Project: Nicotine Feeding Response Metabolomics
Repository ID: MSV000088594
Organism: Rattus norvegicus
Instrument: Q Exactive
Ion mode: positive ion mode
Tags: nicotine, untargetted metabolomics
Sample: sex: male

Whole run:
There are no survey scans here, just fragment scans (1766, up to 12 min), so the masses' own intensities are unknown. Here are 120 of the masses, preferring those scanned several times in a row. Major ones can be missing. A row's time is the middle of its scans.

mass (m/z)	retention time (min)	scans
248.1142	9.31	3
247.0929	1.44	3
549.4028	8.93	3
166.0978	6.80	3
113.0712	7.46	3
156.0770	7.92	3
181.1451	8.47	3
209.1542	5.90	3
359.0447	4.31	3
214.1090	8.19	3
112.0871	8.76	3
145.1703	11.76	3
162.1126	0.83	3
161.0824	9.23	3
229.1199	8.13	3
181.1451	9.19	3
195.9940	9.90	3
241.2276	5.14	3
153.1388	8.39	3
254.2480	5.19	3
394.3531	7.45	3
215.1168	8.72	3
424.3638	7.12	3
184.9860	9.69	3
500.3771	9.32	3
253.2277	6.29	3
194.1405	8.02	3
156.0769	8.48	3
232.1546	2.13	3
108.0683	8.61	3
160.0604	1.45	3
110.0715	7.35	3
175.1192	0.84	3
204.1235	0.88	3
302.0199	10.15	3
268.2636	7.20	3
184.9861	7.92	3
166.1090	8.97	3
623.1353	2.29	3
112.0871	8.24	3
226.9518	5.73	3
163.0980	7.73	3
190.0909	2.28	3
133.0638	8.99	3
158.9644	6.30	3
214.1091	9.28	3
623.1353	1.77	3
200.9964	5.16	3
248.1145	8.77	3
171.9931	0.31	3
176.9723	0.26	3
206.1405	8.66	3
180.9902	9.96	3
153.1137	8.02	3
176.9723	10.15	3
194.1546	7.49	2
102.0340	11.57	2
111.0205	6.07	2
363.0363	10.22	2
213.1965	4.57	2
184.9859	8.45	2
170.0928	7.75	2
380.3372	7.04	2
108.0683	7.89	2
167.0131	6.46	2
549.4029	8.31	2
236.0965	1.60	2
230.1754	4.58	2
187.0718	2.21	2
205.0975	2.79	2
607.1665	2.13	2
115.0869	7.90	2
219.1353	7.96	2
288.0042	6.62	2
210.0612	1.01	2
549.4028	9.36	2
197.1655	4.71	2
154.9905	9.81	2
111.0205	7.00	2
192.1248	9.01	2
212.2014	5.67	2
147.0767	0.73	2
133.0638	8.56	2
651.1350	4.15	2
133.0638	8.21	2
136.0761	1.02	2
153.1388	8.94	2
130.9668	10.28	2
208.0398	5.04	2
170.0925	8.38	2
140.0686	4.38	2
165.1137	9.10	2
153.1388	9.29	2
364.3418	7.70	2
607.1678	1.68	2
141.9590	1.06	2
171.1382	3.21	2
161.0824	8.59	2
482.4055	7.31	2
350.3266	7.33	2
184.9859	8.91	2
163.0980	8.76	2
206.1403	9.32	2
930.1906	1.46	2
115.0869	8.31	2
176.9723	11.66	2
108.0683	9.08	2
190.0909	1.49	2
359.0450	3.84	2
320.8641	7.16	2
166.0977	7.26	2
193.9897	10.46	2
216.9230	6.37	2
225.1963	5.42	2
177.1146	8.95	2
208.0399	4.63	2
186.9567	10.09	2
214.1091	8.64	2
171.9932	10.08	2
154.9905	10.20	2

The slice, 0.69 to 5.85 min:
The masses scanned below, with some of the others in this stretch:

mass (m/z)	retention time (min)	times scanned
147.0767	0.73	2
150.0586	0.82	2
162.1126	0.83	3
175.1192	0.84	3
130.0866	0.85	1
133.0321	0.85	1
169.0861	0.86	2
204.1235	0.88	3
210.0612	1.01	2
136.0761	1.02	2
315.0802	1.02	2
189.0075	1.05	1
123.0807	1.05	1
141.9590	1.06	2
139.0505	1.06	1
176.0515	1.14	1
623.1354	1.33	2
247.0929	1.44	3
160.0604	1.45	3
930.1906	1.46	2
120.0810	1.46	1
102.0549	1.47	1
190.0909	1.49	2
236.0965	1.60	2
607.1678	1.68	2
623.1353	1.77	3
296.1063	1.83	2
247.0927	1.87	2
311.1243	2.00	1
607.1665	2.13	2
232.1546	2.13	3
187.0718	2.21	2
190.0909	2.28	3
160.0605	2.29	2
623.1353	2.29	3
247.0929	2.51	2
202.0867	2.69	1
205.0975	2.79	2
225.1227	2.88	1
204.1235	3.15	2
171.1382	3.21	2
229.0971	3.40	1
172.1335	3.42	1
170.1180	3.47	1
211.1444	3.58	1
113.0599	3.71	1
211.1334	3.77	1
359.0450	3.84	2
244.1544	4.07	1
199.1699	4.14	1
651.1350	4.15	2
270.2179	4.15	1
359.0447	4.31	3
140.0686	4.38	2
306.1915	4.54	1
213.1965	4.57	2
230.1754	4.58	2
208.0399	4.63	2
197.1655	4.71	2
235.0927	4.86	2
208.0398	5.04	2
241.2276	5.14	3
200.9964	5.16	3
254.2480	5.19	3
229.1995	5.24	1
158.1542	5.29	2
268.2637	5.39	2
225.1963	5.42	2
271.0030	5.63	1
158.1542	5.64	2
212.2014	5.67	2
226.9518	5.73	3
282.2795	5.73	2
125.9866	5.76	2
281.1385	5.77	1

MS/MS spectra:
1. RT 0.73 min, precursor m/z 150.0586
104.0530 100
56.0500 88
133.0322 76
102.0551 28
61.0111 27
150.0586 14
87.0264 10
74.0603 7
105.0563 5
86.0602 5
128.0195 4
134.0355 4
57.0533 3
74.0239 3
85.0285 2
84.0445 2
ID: Level 2: Methionine | C5H11NO2S | [M+H]+ | CSCCC(N)C(=O)O.
Peak assignments: 150.0586 precursor; 133.0322 C5H9O2S+; 104.0530 C4H10NS+; 102.0551 C4H8NO2+; 87.0264 C4H7S+; 85.0285 C4H5O2+; 84.0445 C4H6NO+; 74.0603 C3H8NO+; 74.0239 C2H4NO2+; 61.0111 C2H5S+; 56.0500 C3H6N+

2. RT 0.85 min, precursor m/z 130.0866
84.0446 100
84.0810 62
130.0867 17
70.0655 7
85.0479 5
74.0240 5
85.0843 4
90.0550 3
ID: Ion formula C6H12NO2+; adduct and structure open. (p = 1.00). Class: Carboxylic acids and derivatives.
Peak assignments: 130.0867 precursor; 84.0810 C5H10N+; 84.0446 C4H6NO+; 74.0240 C2H4NO2+; 70.0655 C4H8N+

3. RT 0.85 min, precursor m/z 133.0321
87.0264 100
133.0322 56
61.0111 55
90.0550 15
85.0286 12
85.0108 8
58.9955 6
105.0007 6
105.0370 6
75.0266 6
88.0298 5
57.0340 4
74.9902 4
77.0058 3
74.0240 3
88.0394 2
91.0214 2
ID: Elutes with scan 1, and together they fit one molecule, C5H11NO2S, as [M+H]+ there and [M+H-NH3]+ here. The ion is then C5H9O2S+.
Possible structures for C5H8O2S [M+H]+ (probability): 3-methylsulfanyloxolan-2-one, CSC1CCOC1=O (0.42); not listed (0.58)
Peak assignments: 133.0322 precursor; 105.0370 C4H9OS+; 105.0007 C3H5O2S+; 87.0264 C4H7S+; 85.0286 C4H5O2+; 85.0108 C4H5S+; 75.0266 C3H7S+; 61.0111 C2H5S+; 58.9955 C2H3S+; 57.0340 C3H5O+

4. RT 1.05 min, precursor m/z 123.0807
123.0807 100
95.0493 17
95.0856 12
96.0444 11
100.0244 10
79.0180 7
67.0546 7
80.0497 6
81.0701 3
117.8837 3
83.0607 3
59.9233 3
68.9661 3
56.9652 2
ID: Ion formula C8H11O+; adduct and structure open. May be an in-source fragment. (p = 0.99).
Peak assignments: 123.0807 precursor; 95.0856 C7H11+; 95.0493 C6H7O+; 81.0701 C6H9+; 79.0180 C5H3O+; 67.0546 C5H7+

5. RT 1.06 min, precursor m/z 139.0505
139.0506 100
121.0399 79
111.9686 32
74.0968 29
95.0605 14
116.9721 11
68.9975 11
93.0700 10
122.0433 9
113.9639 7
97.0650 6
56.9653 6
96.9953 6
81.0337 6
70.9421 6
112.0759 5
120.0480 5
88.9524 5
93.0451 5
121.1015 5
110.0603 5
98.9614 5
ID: Likely formula C6H6N2O2 ([M+H]+, ion C6H7N2O2+). (p = 0.97).
Possible structures for C6H6N2O2 [M+H]+ (probability): Urocanic acid, O=C(O)C=Cc1cnc[nH]1 (0.27); 2-methanimidoyl-1H-pyrrole-3-carboxylic acid, N=Cc1[nH]ccc1C(=O)O (0.04); not listed (0.69)
Peak assignments: 139.0506 precursor; 121.0399 C6H5N2O+; 95.0605 C5H7N2+; 93.0451 C5H5N2+; 81.0337 C5H5O+; 68.9975 C3HO2+

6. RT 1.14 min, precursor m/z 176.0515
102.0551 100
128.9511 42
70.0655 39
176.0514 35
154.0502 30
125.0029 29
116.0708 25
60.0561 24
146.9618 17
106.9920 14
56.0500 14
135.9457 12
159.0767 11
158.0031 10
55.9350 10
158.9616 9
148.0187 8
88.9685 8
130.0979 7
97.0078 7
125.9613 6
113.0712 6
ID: Unassigned.

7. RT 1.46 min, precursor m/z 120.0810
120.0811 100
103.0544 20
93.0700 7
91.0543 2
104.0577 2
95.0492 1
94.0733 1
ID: Ion formula C8H10N+; adduct and structure open. (p = 1.00).
Peak assignments: 120.0811 precursor; 103.0544 C8H7+; 93.0700 C7H9+; 91.0543 C7H7+

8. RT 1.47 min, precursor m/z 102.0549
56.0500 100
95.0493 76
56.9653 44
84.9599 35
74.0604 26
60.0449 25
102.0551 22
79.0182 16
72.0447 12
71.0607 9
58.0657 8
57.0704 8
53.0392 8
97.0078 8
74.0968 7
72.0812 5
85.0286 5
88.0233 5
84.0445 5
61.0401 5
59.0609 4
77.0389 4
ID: Likely formula C4H7NO2 ([M+H]+, ion C4H8NO2+).

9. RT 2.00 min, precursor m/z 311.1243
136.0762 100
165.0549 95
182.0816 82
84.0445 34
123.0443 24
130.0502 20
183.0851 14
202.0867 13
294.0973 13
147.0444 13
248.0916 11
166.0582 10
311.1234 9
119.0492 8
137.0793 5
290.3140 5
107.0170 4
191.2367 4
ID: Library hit: Glutamyltyrosine; C14H18N2O6; [M+H]+; NC(CCC(O)=NC(Cc1ccc(O)cc1)C(=O)O)C(=O)O.
Peak assignments: 311.1234 precursor; 294.0973 C14H16NO6+; 248.0916 C13H14NO4+; 202.0867 C12H12NO2+; 182.0816 C9H12NO3+; 165.0549 C9H9O3+ (*C(Cc1ccc(O)cc1)C(=O)O); 147.0444 C9H7O2+; 136.0762 C8H10NO+ tyrosine immonium; 130.0502 C5H8NO3+; 123.0443 C7H7O2+; 119.0492 C8H7O+; 84.0445 C4H6NO+

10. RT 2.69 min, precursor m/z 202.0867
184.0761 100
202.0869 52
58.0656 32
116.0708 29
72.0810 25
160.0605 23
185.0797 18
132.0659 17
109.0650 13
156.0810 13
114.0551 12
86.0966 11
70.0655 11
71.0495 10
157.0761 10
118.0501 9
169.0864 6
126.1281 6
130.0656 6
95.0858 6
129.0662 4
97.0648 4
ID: The ion is best explained as C12H12NO2+.
Peak assignments: 202.0869 precursor; 184.0761 C12H10NO+; 156.0810 C11H10N+; 130.0656 C9H8N+; 114.0551 C5H8NO2+; 109.0650 C7H9O+; 97.0648 C6H9O+; 71.0495 C4H7O+; 70.0655 C4H8N+

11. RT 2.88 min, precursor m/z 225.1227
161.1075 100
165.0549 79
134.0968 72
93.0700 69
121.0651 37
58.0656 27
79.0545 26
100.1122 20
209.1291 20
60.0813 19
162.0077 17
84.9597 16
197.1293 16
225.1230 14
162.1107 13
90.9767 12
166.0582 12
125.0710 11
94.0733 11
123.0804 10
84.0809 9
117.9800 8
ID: Ion formula C11H17N2O3+; adduct and structure open. (p = 0.98).
Peak assignments: 225.1230 precursor; 197.1293 C10H17N2O2+; 165.0549 C9H9O3+; 161.1075 C10H13N2+; 134.0968 C9H12N+; 125.0710 C6H9N2O+; 123.0804 C8H11O+; 121.0651 C8H9O+; 100.1122 C6H14N+; 93.0700 C7H9+; 84.0809 C5H10N+; 79.0545 C6H7+; 60.0813 C3H10N+; 58.0656 C3H8N+

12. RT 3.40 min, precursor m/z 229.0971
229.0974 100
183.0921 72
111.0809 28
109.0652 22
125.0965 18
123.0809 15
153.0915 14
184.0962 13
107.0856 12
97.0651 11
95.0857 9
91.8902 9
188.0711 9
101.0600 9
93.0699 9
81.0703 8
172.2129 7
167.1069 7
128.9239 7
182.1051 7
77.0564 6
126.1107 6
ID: Ion formula C13H13N2O2+; adduct and structure open. (p = 1.00).
Peak assignments: 229.0974 precursor; 188.0711 C11H10NO2+; 183.0921 C12H11N2+; 109.0652 C7H9O+; 101.0600 C5H9O2+; 97.0651 C6H9O+; 93.0699 C7H9+; 81.0703 C6H9+

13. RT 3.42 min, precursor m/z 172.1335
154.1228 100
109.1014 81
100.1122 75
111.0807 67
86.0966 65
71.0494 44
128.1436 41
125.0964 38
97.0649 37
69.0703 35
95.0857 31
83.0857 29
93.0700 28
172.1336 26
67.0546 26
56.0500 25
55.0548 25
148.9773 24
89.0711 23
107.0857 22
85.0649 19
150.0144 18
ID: Ion formula C9H18NO2+; adduct and structure open. (p = 0.97).
Peak assignments: 172.1336 precursor; 154.1228 C9H16NO+; 128.1436 C8H18N+; 125.0964 C8H13O+; 111.0807 C7H11O+; 109.1014 C8H13+; 107.0857 C8H11+; 100.1122 C6H14N+; 97.0649 C6H9O+; 95.0857 C7H11+; 93.0700 C7H9+; 86.0966 C5H12N+; 85.0649 C5H9O+; 83.0857 C6H11+; 71.0494 C4H7O+; 69.0703 C5H9+; 67.0546 C5H7+; 56.0500 C3H6N+; 55.0548 C4H7+

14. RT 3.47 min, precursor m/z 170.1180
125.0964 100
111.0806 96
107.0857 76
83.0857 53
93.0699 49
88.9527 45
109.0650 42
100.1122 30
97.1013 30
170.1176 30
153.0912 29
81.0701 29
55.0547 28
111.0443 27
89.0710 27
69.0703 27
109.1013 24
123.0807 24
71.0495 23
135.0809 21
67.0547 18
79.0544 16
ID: Ion formula C9H16NO2+; adduct and structure open. (p = 0.94).
Peak assignments: 170.1176 precursor; 153.0912 C9H13O2+; 135.0809 C9H11O+; 125.0964 C8H13O+; 123.0807 C8H11O+; 111.0806 C7H11O+; 111.0443 C6H7O2+; 109.1013 C8H13+; 109.0650 C7H9O+; 107.0857 C8H11+; 100.1122 C6H14N+; 97.1013 C7H13+; 93.0699 C7H9+; 83.0857 C6H11+; 81.0701 C6H9+; 79.0544 C6H7+; 71.0495 C4H7O+; 69.0703 C5H9+; 67.0547 C5H7+; 55.0547 C4H7+

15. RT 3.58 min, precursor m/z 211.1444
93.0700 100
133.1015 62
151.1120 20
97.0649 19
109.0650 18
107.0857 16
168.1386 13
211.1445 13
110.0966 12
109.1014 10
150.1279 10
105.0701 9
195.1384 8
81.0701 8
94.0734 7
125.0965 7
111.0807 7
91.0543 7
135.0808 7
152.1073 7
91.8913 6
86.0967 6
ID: Ion formula C11H19N2O2+; adduct and structure open. (p = 0.99).
Peak assignments: 211.1445 precursor; 168.1386 C10H18NO+; 152.1073 C9H14NO+; 151.1120 C10H15O+; 150.1279 C10H16N+; 135.0808 C9H11O+; 133.1015 C10H13+; 125.0965 C8H13O+; 111.0807 C7H11O+; 110.0966 C7H12N+; 109.1014 C8H13+; 109.0650 C7H9O+; 107.0857 C8H11+; 105.0701 C8H9+; 97.0649 C6H9O+; 93.0700 C7H9+; 91.0543 C7H7+; 86.0967 C5H12N+; 81.0701 C6H9+

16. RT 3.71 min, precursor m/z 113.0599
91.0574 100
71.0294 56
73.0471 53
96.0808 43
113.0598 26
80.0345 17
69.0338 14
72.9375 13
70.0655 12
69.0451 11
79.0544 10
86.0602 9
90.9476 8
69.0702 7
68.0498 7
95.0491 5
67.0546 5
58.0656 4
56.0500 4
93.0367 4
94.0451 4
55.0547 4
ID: Low-mass fragments fit 79.0544 C6H7+, 69.0702 C5H9+, 69.0451 C3H5N2+, 69.0338 C4H5O+, 68.0498 C4H6N+.

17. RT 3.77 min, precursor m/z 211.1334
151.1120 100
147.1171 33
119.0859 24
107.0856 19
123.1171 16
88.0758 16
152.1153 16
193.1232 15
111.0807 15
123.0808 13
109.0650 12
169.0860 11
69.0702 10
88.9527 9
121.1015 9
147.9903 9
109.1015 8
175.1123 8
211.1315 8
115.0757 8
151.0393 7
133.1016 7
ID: Ion formula C12H19O3+; adduct and structure open. (p = 1.00).
Peak assignments: 211.1315 precursor; 193.1232 C12H17O2+; 175.1123 C12H15O+; 169.0860 C9H13O3+; 151.1120 C10H15O+; 147.1171 C11H15+; 133.1016 C10H13+; 123.1171 C9H15+; 123.0808 C8H11O+; 121.1015 C9H13+; 119.0859 C9H11+; 115.0757 C6H11O2+; 111.0807 C7H11O+; 109.1015 C8H13+; 109.0650 C7H9O+; 107.0856 C8H11+; 69.0702 C5H9+

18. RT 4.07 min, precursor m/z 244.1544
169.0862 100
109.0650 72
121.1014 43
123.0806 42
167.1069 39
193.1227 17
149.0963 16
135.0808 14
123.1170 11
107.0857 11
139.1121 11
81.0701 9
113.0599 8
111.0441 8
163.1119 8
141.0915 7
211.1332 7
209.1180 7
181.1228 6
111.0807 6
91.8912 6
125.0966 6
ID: Ion formula C12H22NO4+; adduct and structure open. (p = 1.00).
Peak assignments: 209.1180 C12H17O3+; 181.1228 C11H17O2+; 169.0862 C9H13O3+; 167.1069 C10H15O2+; 163.1119 C11H15O+; 149.0963 C10H13O+; 141.0915 C8H13O2+; 139.1121 C9H15O+; 135.0808 C9H11O+; 125.0966 C8H13O+; 123.1170 C9H15+; 123.0806 C8H11O+; 121.1014 C9H13+; 113.0599 C6H9O2+; 111.0807 C7H11O+; 111.0441 C6H7O2+; 109.0650 C7H9O+; 107.0857 C8H11+; 81.0701 C6H9+

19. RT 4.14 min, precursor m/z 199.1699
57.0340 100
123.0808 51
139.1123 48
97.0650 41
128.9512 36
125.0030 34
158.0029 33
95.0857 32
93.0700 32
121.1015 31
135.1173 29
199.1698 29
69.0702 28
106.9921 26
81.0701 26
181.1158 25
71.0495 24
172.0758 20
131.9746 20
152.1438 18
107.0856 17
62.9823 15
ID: Likely formula C12H22O2 ([M+H]+, ion C12H23O2+). (p = 0.95).
Peak assignments: 199.1698 precursor; 139.1123 C9H15O+; 135.1173 C10H15+; 121.1015 C9H13+; 107.0856 C8H11+; 97.0650 C6H9O+; 95.0857 C7H11+; 93.0700 C7H9+; 81.0701 C6H9+; 71.0495 C4H7O+; 69.0702 C5H9+; 57.0340 C3H5O+

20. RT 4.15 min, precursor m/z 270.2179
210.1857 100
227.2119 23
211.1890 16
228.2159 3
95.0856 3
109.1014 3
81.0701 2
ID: Likely formula C14H27N3O2 ([M+H]+, ion C14H28N3O2+). (p = 0.90).
Peak assignments: 227.2119 C13H27N2O+; 210.1857 C13H24NO+

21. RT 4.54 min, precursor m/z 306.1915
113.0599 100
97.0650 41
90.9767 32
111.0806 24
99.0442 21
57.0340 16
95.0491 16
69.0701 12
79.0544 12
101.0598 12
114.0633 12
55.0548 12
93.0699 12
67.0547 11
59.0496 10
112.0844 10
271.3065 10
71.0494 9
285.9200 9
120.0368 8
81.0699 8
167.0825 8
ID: Likely formula C14H24O6 ([M+NH4]+, ion C14H28NO6+). (p = 0.93).
Peak assignments: 113.0599 C6H9O2+; 111.0806 C7H11O+; 101.0598 C5H9O2+; 99.0442 C5H7O2+; 97.0650 C6H9O+; 95.0491 C6H7O+; 93.0699 C7H9+; 81.0699 C6H9+; 79.0544 C6H7+; 71.0494 C4H7O+; 69.0701 C5H9+; 67.0547 C5H7+; 59.0496 C3H7O+; 57.0340 C3H5O+; 55.0548 C4H7+

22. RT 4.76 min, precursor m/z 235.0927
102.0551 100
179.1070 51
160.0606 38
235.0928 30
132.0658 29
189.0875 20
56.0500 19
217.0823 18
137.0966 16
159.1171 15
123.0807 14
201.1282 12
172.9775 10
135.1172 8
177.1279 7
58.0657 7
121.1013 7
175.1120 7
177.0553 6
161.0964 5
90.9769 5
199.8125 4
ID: Likely formula C8H14N2O6 ([M+H]+, ion C8H15N2O6+). (p = 0.98).
Possible structures for C8H14N2O6 [M+H]+ (probability): Ethylenediaminetriacetic acid, O=C(O)CNCCN(CC(=O)O)CC(=O)O (0.47); CC(=NCCN(CC(=O)O)CC(=O)O)OO (0.03); not listed (0.50)
Peak assignments: 235.0928 precursor; 217.0823 C8H13N2O5+; 189.0875 C7H13N2O4+; 160.0606 C6H10NO4+; 132.0658 C5H10NO3+; 102.0551 C4H8NO2+; 58.0657 C3H8N+; 56.0500 C3H6N+

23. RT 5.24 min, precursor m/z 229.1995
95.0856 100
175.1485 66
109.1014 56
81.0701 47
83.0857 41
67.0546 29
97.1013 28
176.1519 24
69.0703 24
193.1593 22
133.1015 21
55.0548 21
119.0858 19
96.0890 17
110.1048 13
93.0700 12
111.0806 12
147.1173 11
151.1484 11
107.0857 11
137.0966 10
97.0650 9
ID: Ion formula C13H26NO2+; adduct and structure open. What was isolated is the M+1 isotope of that ion. (p = 0.98)

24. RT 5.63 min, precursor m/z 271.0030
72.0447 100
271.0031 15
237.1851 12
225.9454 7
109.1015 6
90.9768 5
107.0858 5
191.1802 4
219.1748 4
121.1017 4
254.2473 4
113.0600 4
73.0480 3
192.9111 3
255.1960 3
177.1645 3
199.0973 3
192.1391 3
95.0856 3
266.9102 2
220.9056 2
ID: Likely formula C10H10N2OS3 ([M+H]+, ion C10H11N2OS3+). (p = 0.90). Class: Benzothiazoles.
Possible structures for C10H10N2OS3 [M+H]+ (probability): CN(C)C(=O)SSc1nc2ccccc2s1 (in silico) (0.20); not listed (0.80)
Peak assignments: 271.0031 precursor; 107.0858 C8H11+; 72.0447 C3H6NO+

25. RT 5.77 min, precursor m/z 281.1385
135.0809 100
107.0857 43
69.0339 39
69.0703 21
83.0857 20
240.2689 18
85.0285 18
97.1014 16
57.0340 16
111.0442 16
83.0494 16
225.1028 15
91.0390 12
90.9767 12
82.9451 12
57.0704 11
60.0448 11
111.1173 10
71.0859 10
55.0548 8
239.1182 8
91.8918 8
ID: Ion formula C15H21O5+; adduct and structure open. (p = 1.00).
Possible structures for C15H22O6 [M+H-H2O]+ (probability): Cc1ccc(C2OC(CO)C(O)C(C(O)CO)O2)cc1C (0.27); Cc1ccc(C2OCC(O)C(C(O)C(O)CO)O2)cc1C (0.09); Cc1ccc(C2OCC(O)C(C(O)C(O)CO)O2)c(C)c1 (0.07); not listed (0.57)
Peak assignments: 135.0809 C9H11O+; 111.1173 C8H15+; 111.0442 C6H7O2+; 107.0857 C8H11+; 97.1014 C7H13+; 91.0390 C3H7O3+; 85.0285 C4H5O2+; 83.0857 C6H11+; 83.0494 C5H7O+; 71.0859 C5H11+; 69.0703 C5H9+; 69.0339 C4H5O+; 57.0704 C4H9+; 57.0340 C3H5O+; 55.0548 C4H7+

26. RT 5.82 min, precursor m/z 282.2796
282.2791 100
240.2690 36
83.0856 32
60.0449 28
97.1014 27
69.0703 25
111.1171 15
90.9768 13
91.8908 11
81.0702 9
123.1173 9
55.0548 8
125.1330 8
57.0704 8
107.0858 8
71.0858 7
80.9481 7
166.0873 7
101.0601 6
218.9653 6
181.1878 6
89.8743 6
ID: Likely formula C18H35NO ([M+H]+, ion C18H36NO+). (p = 0.84).
Possible structures for C18H35NO [M+H]+ (probability): N-[(E)-hexadec-2-enyl]acetamide, CCCCCCCCCCCCCC=CCNC(C)=O (0.49); not listed (0.51)
Peak assignments: 282.2791 precursor; 240.2690 C16H34N+; 125.1330 C9H17+; 123.1173 C9H15+; 111.1171 C8H15+; 107.0858 C8H11+; 97.1014 C7H13+; 83.0856 C6H11+; 81.0702 C6H9+; 71.0858 C5H11+; 69.0703 C5H9+; 60.0449 C2H6NO+; 57.0704 C4H9+; 55.0548 C4H7+

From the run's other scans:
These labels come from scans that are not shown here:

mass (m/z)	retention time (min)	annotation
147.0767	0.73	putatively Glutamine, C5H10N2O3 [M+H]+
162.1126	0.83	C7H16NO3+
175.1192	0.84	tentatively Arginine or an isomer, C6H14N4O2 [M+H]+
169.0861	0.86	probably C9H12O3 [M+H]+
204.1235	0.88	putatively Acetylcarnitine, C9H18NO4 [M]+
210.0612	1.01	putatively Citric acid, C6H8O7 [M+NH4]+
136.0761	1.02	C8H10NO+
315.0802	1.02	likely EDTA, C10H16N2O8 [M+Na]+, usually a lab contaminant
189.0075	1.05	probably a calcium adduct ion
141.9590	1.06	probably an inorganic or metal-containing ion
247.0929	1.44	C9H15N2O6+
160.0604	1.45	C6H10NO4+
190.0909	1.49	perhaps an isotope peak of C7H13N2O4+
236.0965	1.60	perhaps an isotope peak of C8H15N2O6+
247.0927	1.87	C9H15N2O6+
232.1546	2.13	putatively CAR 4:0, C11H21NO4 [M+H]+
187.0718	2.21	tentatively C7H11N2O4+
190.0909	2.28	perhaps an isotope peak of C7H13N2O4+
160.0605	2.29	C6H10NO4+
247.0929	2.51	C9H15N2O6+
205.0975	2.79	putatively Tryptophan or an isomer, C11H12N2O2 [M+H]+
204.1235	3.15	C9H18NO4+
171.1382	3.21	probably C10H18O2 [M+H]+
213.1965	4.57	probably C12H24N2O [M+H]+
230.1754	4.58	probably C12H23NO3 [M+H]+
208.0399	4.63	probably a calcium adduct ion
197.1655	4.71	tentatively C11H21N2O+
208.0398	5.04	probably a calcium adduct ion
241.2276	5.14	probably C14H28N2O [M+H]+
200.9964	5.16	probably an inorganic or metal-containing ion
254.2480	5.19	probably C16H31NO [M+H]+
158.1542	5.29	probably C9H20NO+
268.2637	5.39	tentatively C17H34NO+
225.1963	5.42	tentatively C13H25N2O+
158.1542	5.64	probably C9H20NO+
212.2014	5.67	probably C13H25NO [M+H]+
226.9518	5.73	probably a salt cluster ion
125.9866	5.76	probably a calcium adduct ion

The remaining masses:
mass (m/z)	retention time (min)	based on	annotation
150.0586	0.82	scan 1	putatively Methionine, C5H11NO2S [M+H]+
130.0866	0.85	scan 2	C6H12NO2+
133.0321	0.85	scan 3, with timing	probably [M+H-NH3]+ of the molecule that gives 150.0586 (putatively Methionine)
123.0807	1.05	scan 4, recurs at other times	C8H11O+ (perhaps background, or a peak's tail)
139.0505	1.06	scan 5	probably C6H6N2O2 [M+H]+
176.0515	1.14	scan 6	unlabelled
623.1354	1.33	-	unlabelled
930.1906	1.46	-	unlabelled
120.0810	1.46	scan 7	C8H10N+
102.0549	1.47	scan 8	probably C4H7NO2 [M+H]+
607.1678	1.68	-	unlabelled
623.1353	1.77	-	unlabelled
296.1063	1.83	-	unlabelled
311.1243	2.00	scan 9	putatively Glutamyltyrosine, C14H18N2O6 [M+H]+
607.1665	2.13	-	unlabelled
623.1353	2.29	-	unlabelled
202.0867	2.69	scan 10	C12H12NO2+
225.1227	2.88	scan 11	C11H17N2O3+
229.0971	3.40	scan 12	C13H13N2O2+
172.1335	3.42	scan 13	C9H18NO2+
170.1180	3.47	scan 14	C9H16NO2+
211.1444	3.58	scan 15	C11H19N2O2+
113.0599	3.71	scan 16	unlabelled
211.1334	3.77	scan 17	C12H19O3+
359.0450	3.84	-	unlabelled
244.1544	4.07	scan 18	C12H22NO4+
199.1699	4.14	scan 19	probably C12H22O2 [M+H]+
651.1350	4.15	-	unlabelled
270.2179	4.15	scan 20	probably C14H27N3O2 [M+H]+
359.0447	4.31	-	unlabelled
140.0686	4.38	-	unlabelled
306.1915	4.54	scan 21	probably C14H24O6 [M+NH4]+
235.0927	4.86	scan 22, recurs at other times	probably C8H14N2O6 [M+H]+ (perhaps background, or a peak's tail)
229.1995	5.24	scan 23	perhaps an isotope peak of C13H26NO2+
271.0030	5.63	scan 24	probably C10H10N2OS3 [M+H]+
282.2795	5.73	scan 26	probably C18H35NO [M+H]+
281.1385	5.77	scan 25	C15H21O5+

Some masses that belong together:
- At 0.82 min, 2 masses probably come from one molecule, putatively Methionine (C5H11NO2S): 150.0586 [M+H]+ and 133.0321 [M+H-NH3]+.